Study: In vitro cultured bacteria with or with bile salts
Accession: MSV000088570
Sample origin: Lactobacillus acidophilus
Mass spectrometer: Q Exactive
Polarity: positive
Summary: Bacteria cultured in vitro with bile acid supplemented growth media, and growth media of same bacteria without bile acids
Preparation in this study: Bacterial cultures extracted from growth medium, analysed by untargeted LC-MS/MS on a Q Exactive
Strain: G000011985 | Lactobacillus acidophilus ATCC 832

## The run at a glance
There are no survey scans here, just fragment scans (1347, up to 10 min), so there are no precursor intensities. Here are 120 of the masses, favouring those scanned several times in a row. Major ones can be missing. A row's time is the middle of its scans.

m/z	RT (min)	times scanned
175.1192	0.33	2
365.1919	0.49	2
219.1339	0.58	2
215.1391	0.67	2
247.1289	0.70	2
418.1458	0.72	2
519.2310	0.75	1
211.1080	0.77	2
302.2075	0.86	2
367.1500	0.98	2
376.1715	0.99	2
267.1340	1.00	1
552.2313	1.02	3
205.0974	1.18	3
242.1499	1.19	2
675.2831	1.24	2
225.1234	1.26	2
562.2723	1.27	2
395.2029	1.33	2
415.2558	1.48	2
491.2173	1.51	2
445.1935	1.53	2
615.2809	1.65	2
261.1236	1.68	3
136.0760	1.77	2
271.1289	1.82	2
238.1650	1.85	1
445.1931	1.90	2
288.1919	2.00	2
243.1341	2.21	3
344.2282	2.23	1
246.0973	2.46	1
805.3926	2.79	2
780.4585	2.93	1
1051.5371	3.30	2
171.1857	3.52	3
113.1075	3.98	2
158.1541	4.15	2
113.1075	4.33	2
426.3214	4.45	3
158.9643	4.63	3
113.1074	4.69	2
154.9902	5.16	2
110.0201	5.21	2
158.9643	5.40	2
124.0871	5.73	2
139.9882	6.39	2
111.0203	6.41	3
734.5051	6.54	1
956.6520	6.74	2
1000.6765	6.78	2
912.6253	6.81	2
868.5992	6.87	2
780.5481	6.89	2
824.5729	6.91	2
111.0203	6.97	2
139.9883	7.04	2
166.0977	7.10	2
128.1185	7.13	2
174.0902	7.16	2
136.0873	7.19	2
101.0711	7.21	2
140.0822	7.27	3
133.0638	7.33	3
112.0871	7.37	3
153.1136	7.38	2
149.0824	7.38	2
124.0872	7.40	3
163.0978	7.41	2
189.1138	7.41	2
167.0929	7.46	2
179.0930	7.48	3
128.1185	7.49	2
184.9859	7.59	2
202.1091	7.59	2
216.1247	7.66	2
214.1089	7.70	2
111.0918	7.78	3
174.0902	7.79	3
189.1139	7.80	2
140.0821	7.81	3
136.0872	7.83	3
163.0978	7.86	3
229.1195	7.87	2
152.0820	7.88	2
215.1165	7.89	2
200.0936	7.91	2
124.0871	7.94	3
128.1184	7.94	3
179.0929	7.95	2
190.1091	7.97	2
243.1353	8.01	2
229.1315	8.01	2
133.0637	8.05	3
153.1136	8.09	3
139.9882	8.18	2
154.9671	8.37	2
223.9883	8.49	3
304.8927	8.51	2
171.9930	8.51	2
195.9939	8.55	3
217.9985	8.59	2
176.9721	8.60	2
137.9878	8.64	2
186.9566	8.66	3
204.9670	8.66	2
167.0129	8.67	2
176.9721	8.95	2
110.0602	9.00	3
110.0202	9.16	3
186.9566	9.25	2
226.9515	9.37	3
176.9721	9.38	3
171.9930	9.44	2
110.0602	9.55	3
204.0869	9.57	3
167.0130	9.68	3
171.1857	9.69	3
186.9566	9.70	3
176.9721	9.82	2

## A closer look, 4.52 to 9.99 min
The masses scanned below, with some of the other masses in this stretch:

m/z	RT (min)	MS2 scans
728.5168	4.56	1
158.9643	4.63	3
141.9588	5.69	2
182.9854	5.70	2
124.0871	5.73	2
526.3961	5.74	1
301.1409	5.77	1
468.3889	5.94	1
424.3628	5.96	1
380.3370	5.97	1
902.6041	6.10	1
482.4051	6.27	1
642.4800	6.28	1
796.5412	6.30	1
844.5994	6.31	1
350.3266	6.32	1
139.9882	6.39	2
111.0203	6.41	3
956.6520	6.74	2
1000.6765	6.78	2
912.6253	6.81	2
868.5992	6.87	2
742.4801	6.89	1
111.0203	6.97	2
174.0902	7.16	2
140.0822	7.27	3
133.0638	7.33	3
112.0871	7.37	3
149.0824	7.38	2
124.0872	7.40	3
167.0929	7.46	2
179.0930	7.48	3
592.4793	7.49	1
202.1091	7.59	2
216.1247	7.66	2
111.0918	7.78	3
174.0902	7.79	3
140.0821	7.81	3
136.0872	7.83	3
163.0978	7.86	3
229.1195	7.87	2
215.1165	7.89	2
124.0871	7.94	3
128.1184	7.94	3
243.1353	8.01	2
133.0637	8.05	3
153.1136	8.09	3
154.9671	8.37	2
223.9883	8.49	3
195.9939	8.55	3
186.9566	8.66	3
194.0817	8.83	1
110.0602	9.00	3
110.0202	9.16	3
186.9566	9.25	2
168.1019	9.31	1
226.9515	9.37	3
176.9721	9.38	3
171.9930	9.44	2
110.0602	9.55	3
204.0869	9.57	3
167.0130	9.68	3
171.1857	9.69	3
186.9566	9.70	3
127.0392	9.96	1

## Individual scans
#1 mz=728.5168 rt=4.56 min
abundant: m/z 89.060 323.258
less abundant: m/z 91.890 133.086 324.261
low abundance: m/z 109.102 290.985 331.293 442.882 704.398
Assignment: Ion formula probably C36H74NO13+. The call may need more than this one scan. (p = 0.57).
Peak assignments: 323.258 = C20H35O3+ | 133.086 = C6H13O3+ | 109.102 = C8H13+ | 89.060 = C4H9O2+
Chance of each structure for C36H70O13 [M+NH4]+: 0.09 CCCCCCCCCC(=O)OCCOCCOCCOCCOCCOCCOCCOCCOCCOCCOC(=O)CCCCC | 0.06 CCCCC(CC)C(=O)OCCOCCOCCOCCOCCOCCOCCOCCOCCOCCOC(=O)C(CC)CCCC | 0.03 CCCCCCCC(=O)OCCOCCOCCOCCOCCOCCOCCOCCOCCOCCOC(=O)C(CC)CCCC | 0.82 something else

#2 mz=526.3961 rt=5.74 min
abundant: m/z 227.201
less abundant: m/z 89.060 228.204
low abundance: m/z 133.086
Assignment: Tentatively CCCCCCCCCCCC(=O)OCCOCCOCCOCCOCCOCCOCCO or a related isomer (C26H52O9, [M+NH4]+). (p = 0.68).
Peak assignments: 227.201 = C14H27O2+ | 133.086 = C6H13O3+ | 89.060 = C4H9O2+

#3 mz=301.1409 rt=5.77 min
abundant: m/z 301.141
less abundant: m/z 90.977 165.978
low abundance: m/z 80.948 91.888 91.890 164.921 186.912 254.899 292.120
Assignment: Ion formula C16H22NaO4+; adduct and structure open. Another ion of the same compound would help confirm this.

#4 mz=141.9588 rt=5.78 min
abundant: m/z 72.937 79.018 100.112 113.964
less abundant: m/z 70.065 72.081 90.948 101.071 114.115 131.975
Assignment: Reads as inorganic or metal-containing ion. This scan alone may not settle the call. (p = 0.78)

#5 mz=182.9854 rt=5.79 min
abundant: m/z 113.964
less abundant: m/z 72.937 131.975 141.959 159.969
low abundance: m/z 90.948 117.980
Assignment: Reads as inorganic or metal-containing ion. (p = 0.80)

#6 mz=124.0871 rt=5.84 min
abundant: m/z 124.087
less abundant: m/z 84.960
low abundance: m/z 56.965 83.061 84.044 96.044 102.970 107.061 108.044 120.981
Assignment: Ion formula probably C6H10N3+. The call may need more than this one scan.

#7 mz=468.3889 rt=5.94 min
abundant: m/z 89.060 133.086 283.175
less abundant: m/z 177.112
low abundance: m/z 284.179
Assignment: Ion C24H54NO7+, likely [M+NH4]+ of C24H50O7; structure open. (p = 0.84). Likely class: Organooxygen compounds.
Peak assignments: 283.175 = C12H27O7+
Chance of each structure for C24H50O7 [M+NH4]+: 0.38 Hexaethylene glycol monododecyl ether, CCCCCCCCCCCCOCCOCCOCCOCCOCCOCCO | 0.05 CCCCCCCCCCC(C)OCCOCCOCCOCCOCCOCCO (in silico) | 0.57 something else

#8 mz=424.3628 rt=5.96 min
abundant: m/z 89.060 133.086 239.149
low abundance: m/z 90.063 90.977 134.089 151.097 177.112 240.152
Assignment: [M+NH4]+ of C22H46O6; probably Laureth-5, CCCCCCCCCCCCOCCOCCOCCOCCOCCO or a near isomer. (p = 0.78). Likely class: Organooxygen compounds.
Peak assignments: 239.149 = C10H23O6+ | 151.097 = C6H15O4+
Chance of each structure for C22H46O6 [M+NH4]+: 0.49 Laureth-5, CCCCCCCCCCCCOCCOCCOCCOCCOCCO | 0.17 CCCCCCCCCCC(C)OCCOCCOCCOCCOCCO | 0.09 CCCCCCCCCC(CC)OCCOCCOCCOCCOCCO | 0.04 CCCCCCCC(CCCC)OCCOCCOCCOCCOCCO | 0.21 something else

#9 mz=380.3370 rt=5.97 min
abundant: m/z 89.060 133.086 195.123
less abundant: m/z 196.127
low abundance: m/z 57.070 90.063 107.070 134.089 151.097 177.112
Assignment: Tentatively 3,6,9,12-Tetraoxatetracosan-1-ol, CCCCCCCCCCCCOCCOCCOCCOCCO or a related isomer (C20H42O5, [M+NH4]+). (p = 0.69). Likely class: Organooxygen compounds.
Peak assignments: 195.123 = C8H19O5+ | 151.097 = C6H15O4+ | 107.070 = C4H11O3+ | 57.070 = C4H9+

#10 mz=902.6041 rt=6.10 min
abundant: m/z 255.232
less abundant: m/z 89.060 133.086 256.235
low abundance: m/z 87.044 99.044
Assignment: Ion formula probably C44H88NO17+. (p = 0.66).
Peak assignments: 255.232 = C16H31O2+ | 133.086 = C6H13O3+ | 99.044 = C5H7O2+ | 89.060 = C4H9O2+ | 87.044 = C4H7O2+
Chance of each structure for C44H84O17 [M+NH4]+: 0.10 CCCCCCCCCCCCCC(=O)OCCOCCOCCOCCOCCOCCOCCOCCOCCOCCOCCOCCOC(=O)CCCCC(=O)O (in silico) | 0.90 something else

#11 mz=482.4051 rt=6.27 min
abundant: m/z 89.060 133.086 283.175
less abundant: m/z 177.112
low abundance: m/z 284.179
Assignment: Ion C25H56NO7+, likely [M+NH4]+ of C25H52O7; structure open. (p = 0.89). Likely class: Organooxygen compounds.
Peak assignments: 283.175 = C12H27O7+
Chance of each structure for C25H52O7 [M+NH4]+: 0.27 CCCCCCCCCCCCCOCCOCCOCCOCCOCCOCCO | 0.08 CCCCCCCCCCCC(C)OCCOCCOCCOCCOCCOCCO (in silico) | 0.65 something else

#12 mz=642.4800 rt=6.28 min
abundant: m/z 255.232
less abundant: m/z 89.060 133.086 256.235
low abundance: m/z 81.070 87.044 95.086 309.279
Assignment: Tentatively CCCCCCCCCCCCCC(=O)OCCOCCOCCOCCOCCOCCOCCOCCOCCO or a related isomer (C32H64O11, [M+NH4]+). (p = 0.69). Likely class: Fatty Acyls.
Peak assignments: 309.279 = C20H37O2+ | 255.232 = C16H31O2+ | 133.086 = C6H13O3+ | 95.086 = C7H11+ | 89.060 = C4H9O2+ | 87.044 = C4H7O2+ | 81.070 = C6H9+

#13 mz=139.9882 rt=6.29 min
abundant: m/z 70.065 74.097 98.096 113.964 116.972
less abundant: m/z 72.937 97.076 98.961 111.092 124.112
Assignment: Reads as inorganic or metal-containing ion. This scan alone may not settle the call. (p = 0.78)

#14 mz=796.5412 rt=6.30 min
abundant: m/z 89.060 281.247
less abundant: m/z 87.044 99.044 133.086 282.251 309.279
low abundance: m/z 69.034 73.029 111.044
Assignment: Ion formula probably C40H78NO14+. The call may need more than this one scan. (p = 0.72).
Peak assignments: 309.279 = C20H37O2+ | 281.247 = C18H33O2+ | 133.086 = C6H13O3+ | 111.044 = C6H7O2+ | 99.044 = C5H7O2+ | 89.060 = C4H9O2+ | 87.044 = C4H7O2+ | 73.029 = C3H5O2+ | 69.034 = C4H5O+
Chance of each structure for C40H74O14 [M+NH4]+: 0.31 Triton X-100.13, CC(C)(C)CC(C)(C)c1ccc(OCCOCCOCCOCCOCCOCCOCCOCCOCCOCCOCCOCCOCCO)cc1 | 0.13 CCCCCCCCc1ccc(OCCOCCOCCOCCOCCOCCOCCOCCOCCOCCOCCOCCOCCO)cc1 | 0.56 something else

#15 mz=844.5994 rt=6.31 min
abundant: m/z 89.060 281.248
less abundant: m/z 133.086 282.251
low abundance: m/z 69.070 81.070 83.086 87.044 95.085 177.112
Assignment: Ion formula probably C42H86NO15+. (p = 0.69).
Peak assignments: 281.248 = C18H33O2+ | 177.112 = C8H17O4+ | 133.086 = C6H13O3+ | 95.085 = C7H11+ | 89.060 = C4H9O2+ | 87.044 = C4H7O2+ | 83.086 = C6H11+ | 81.070 = C6H9+ | 69.070 = C5H9+
Chance of each structure for C42H82O15 [M+NH4]+: 0.13 CCCCCCC=CCCCCCCCC(=O)OCCOCCOCCOCCOCCOCCOCCOCCOCCOCCOCCOCCOCCO (in silico) | 0.87 something else

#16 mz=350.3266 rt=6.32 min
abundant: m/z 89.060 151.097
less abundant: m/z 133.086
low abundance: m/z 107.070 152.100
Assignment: Tentatively 2-[2-(2-tridecoxyethoxy)ethoxy]ethanol, CCCCCCCCCCCCCOCCOCCOCCO or a related isomer (C19H40O4, [M+NH4]+). (p = 0.50). Likely class: Organooxygen compounds.
Peak assignments: 151.097 = C6H15O4+ | 107.070 = C4H11O3+

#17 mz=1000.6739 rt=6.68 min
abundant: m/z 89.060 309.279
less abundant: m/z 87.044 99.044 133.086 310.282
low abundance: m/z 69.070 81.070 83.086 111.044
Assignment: Fragments with one fitting formula: 133.086 C6H13O3+, 111.044 C6H7O2+, 99.044 C5H7O2+, 89.060 C4H9O2+, 87.044 C4H7O2+, 83.086 C6H11+, 81.070 C6H9+, 69.070 C5H9+. Commonly read as 133.086 (polyethylene glycol unit), 89.060 (polyethylene glycol unit), though other structures fit.

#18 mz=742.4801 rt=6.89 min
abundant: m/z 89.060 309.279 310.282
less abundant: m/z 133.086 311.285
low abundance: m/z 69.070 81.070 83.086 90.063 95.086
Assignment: Fragments with one fitting formula: 133.086 C6H13O3+, 95.086 C7H11+, 89.060 C4H9O2+, 83.086 C6H11+, 81.070 C6H9+, 69.070 C5H9+. Commonly read as 133.086 (polyethylene glycol unit), 89.060 (polyethylene glycol unit), though other structures fit.

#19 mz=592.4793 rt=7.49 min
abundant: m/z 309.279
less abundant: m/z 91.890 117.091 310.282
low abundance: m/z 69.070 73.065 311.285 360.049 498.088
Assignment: Tentative formulas, best first: C32H66NO8+ 0.44. Fragments with one fitting formula: 117.091 C6H13O2+, 73.065 C4H9O+, 69.070 C5H9+.

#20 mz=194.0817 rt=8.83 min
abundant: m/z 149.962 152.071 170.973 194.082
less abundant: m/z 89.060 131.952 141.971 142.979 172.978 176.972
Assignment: Precursor loses C2H2O to 152.071. Fragments with one fitting formula: 152.071 C8H10NO2+.

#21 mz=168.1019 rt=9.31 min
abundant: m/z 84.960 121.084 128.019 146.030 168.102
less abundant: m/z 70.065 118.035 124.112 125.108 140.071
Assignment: Ion C9H14NO2+, likely [M+H]+ of C9H13NO2; structure open.

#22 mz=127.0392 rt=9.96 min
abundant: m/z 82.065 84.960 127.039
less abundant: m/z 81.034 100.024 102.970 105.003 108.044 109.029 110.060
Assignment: Ion formula probably C6H7O3+. Another ion of the same compound would help confirm this. Much of the strong signal is not assigned to this ion.

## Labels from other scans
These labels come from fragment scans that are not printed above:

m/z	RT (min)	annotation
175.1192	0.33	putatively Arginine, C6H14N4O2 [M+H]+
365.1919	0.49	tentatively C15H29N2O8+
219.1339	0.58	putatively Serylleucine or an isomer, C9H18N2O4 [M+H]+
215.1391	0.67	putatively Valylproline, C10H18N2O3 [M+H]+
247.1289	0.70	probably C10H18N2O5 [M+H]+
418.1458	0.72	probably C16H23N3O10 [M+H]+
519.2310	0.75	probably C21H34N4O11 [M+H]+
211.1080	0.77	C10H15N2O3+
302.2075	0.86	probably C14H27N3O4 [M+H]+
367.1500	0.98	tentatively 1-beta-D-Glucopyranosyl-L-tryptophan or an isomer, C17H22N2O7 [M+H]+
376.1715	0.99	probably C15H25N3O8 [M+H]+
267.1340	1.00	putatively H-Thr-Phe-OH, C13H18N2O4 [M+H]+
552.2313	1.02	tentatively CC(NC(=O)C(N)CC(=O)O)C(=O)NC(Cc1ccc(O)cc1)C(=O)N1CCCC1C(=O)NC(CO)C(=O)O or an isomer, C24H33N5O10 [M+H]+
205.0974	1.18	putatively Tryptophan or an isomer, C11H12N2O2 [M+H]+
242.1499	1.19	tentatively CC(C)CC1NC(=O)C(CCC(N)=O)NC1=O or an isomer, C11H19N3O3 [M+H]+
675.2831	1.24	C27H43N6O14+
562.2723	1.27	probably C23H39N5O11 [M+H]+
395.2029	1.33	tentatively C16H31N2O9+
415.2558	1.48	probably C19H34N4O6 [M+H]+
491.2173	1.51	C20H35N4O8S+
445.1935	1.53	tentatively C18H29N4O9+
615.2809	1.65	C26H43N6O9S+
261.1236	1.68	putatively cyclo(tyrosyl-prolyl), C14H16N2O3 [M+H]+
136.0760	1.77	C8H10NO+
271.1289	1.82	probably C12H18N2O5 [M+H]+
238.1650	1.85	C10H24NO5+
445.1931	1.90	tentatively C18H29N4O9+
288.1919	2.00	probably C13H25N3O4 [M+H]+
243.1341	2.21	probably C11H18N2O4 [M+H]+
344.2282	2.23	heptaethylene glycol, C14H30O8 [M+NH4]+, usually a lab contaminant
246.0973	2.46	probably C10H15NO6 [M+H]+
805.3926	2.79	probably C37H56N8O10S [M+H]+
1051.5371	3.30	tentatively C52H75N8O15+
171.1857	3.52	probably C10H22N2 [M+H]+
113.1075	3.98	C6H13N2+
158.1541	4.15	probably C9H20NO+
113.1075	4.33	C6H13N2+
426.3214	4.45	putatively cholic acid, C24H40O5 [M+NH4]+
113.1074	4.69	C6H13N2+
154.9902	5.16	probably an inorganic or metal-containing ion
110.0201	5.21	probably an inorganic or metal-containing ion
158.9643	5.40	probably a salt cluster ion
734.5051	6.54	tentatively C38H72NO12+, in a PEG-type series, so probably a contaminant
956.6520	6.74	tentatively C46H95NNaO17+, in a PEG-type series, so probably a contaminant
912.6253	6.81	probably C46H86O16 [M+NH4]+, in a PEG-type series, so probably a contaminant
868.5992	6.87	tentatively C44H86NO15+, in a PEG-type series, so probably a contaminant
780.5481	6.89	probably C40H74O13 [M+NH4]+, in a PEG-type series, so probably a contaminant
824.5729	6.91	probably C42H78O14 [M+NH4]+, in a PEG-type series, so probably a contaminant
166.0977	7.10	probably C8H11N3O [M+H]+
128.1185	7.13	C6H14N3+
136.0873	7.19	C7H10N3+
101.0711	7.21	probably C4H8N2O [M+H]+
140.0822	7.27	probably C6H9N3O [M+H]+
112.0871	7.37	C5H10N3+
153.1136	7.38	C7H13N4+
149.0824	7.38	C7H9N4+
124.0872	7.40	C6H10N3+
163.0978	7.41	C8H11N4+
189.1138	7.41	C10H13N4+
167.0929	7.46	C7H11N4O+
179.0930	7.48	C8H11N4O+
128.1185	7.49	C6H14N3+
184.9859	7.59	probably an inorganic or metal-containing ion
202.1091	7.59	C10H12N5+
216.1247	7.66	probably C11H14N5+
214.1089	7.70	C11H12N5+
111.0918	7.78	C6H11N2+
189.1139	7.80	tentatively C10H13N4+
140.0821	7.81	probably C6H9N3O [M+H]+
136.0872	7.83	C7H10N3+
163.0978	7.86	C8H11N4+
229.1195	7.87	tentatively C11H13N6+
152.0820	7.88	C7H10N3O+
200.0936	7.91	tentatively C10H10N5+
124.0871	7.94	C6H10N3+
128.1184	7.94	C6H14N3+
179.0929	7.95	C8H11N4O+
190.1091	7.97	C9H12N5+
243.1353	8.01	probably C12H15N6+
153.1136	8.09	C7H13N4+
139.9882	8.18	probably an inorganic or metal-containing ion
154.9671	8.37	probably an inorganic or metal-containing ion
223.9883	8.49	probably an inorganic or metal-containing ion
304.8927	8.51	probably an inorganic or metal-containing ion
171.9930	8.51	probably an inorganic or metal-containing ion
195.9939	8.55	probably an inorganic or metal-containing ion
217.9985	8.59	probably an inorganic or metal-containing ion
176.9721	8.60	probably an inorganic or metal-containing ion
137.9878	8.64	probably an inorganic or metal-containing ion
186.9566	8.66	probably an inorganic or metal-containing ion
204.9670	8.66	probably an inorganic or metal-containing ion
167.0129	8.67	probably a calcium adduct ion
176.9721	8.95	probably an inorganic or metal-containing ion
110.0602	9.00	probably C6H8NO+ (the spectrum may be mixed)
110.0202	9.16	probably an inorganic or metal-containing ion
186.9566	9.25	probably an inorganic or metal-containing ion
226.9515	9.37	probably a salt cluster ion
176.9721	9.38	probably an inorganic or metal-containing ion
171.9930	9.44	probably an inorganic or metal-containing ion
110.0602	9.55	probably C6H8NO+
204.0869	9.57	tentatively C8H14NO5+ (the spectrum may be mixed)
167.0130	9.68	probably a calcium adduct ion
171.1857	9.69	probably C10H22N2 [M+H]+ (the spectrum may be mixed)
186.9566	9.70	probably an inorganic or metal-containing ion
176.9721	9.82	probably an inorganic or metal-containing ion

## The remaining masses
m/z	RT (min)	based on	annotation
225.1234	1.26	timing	probably [M+H-NH3]+ of the molecule that gives 242.1499 (tentatively CC(C)CC1NC(=O)C(CCC(N)=O)NC1=O or an isomer)
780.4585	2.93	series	likely a PEG-type polymer or detergent, in a series 44.026 Da apart in neutral mass
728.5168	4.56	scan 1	tentatively C36H74NO13+
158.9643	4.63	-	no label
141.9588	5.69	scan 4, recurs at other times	probably an inorganic or metal-containing ion (perhaps background, or a peak's tail)
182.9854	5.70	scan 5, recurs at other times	probably an inorganic or metal-containing ion (perhaps background, or a peak's tail)
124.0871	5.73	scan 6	tentatively C6H10N3+
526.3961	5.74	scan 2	tentatively CCCCCCCCCCCC(=O)OCCOCCOCCOCCOCCOCCOCCO or an isomer, C26H52O9 [M+NH4]+, usually a lab contaminant
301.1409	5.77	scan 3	probably C16H22NaO4+
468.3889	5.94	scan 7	probably C24H50O7 [M+NH4]+
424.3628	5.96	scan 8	likely Laureth-5 or an isomer, C22H46O6 [M+NH4]+, usually a lab contaminant
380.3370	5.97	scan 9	tentatively 3,6,9,12-Tetraoxatetracosan-1-ol or an isomer, C20H42O5 [M+NH4]+, usually a lab contaminant
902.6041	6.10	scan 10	tentatively C44H88NO17+
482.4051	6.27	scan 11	probably C25H52O7 [M+NH4]+
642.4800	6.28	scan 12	tentatively CCCCCCCCCCCCCC(=O)OCCOCCOCCOCCOCCOCCOCCOCCOCCO or an isomer, C32H64O11 [M+NH4]+, usually a lab contaminant
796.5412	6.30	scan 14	tentatively C40H78NO14+
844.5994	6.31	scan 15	tentatively C42H86NO15+
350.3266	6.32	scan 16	tentatively 2-[2-(2-tridecoxyethoxy)ethoxy]ethanol or an isomer, C19H40O4 [M+NH4]+, usually a lab contaminant
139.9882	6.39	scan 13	probably an inorganic or metal-containing ion
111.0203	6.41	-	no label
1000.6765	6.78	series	likely a PEG-type polymer or detergent, in a series 44.026 Da apart in neutral mass
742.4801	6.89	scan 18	no label
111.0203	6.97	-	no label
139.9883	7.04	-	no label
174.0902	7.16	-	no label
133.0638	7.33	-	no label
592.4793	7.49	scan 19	no label
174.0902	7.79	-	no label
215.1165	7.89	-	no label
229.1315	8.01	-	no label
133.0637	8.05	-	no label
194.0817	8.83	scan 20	no label
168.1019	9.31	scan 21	probably C9H13NO2 [M+H]+
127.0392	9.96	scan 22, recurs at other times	tentatively C6H7O3+ (the spectrum may be mixed) (perhaps background, or a peak's tail)

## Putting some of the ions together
- At 1.19 min, 2 masses probably come from one molecule, tentatively CC(C)CC1NC(=O)C(CCC(N)=O)NC1=O or an isomer (C11H19N3O3): 242.1499 [M+H]+ and 225.1234 [M+H-NH3]+.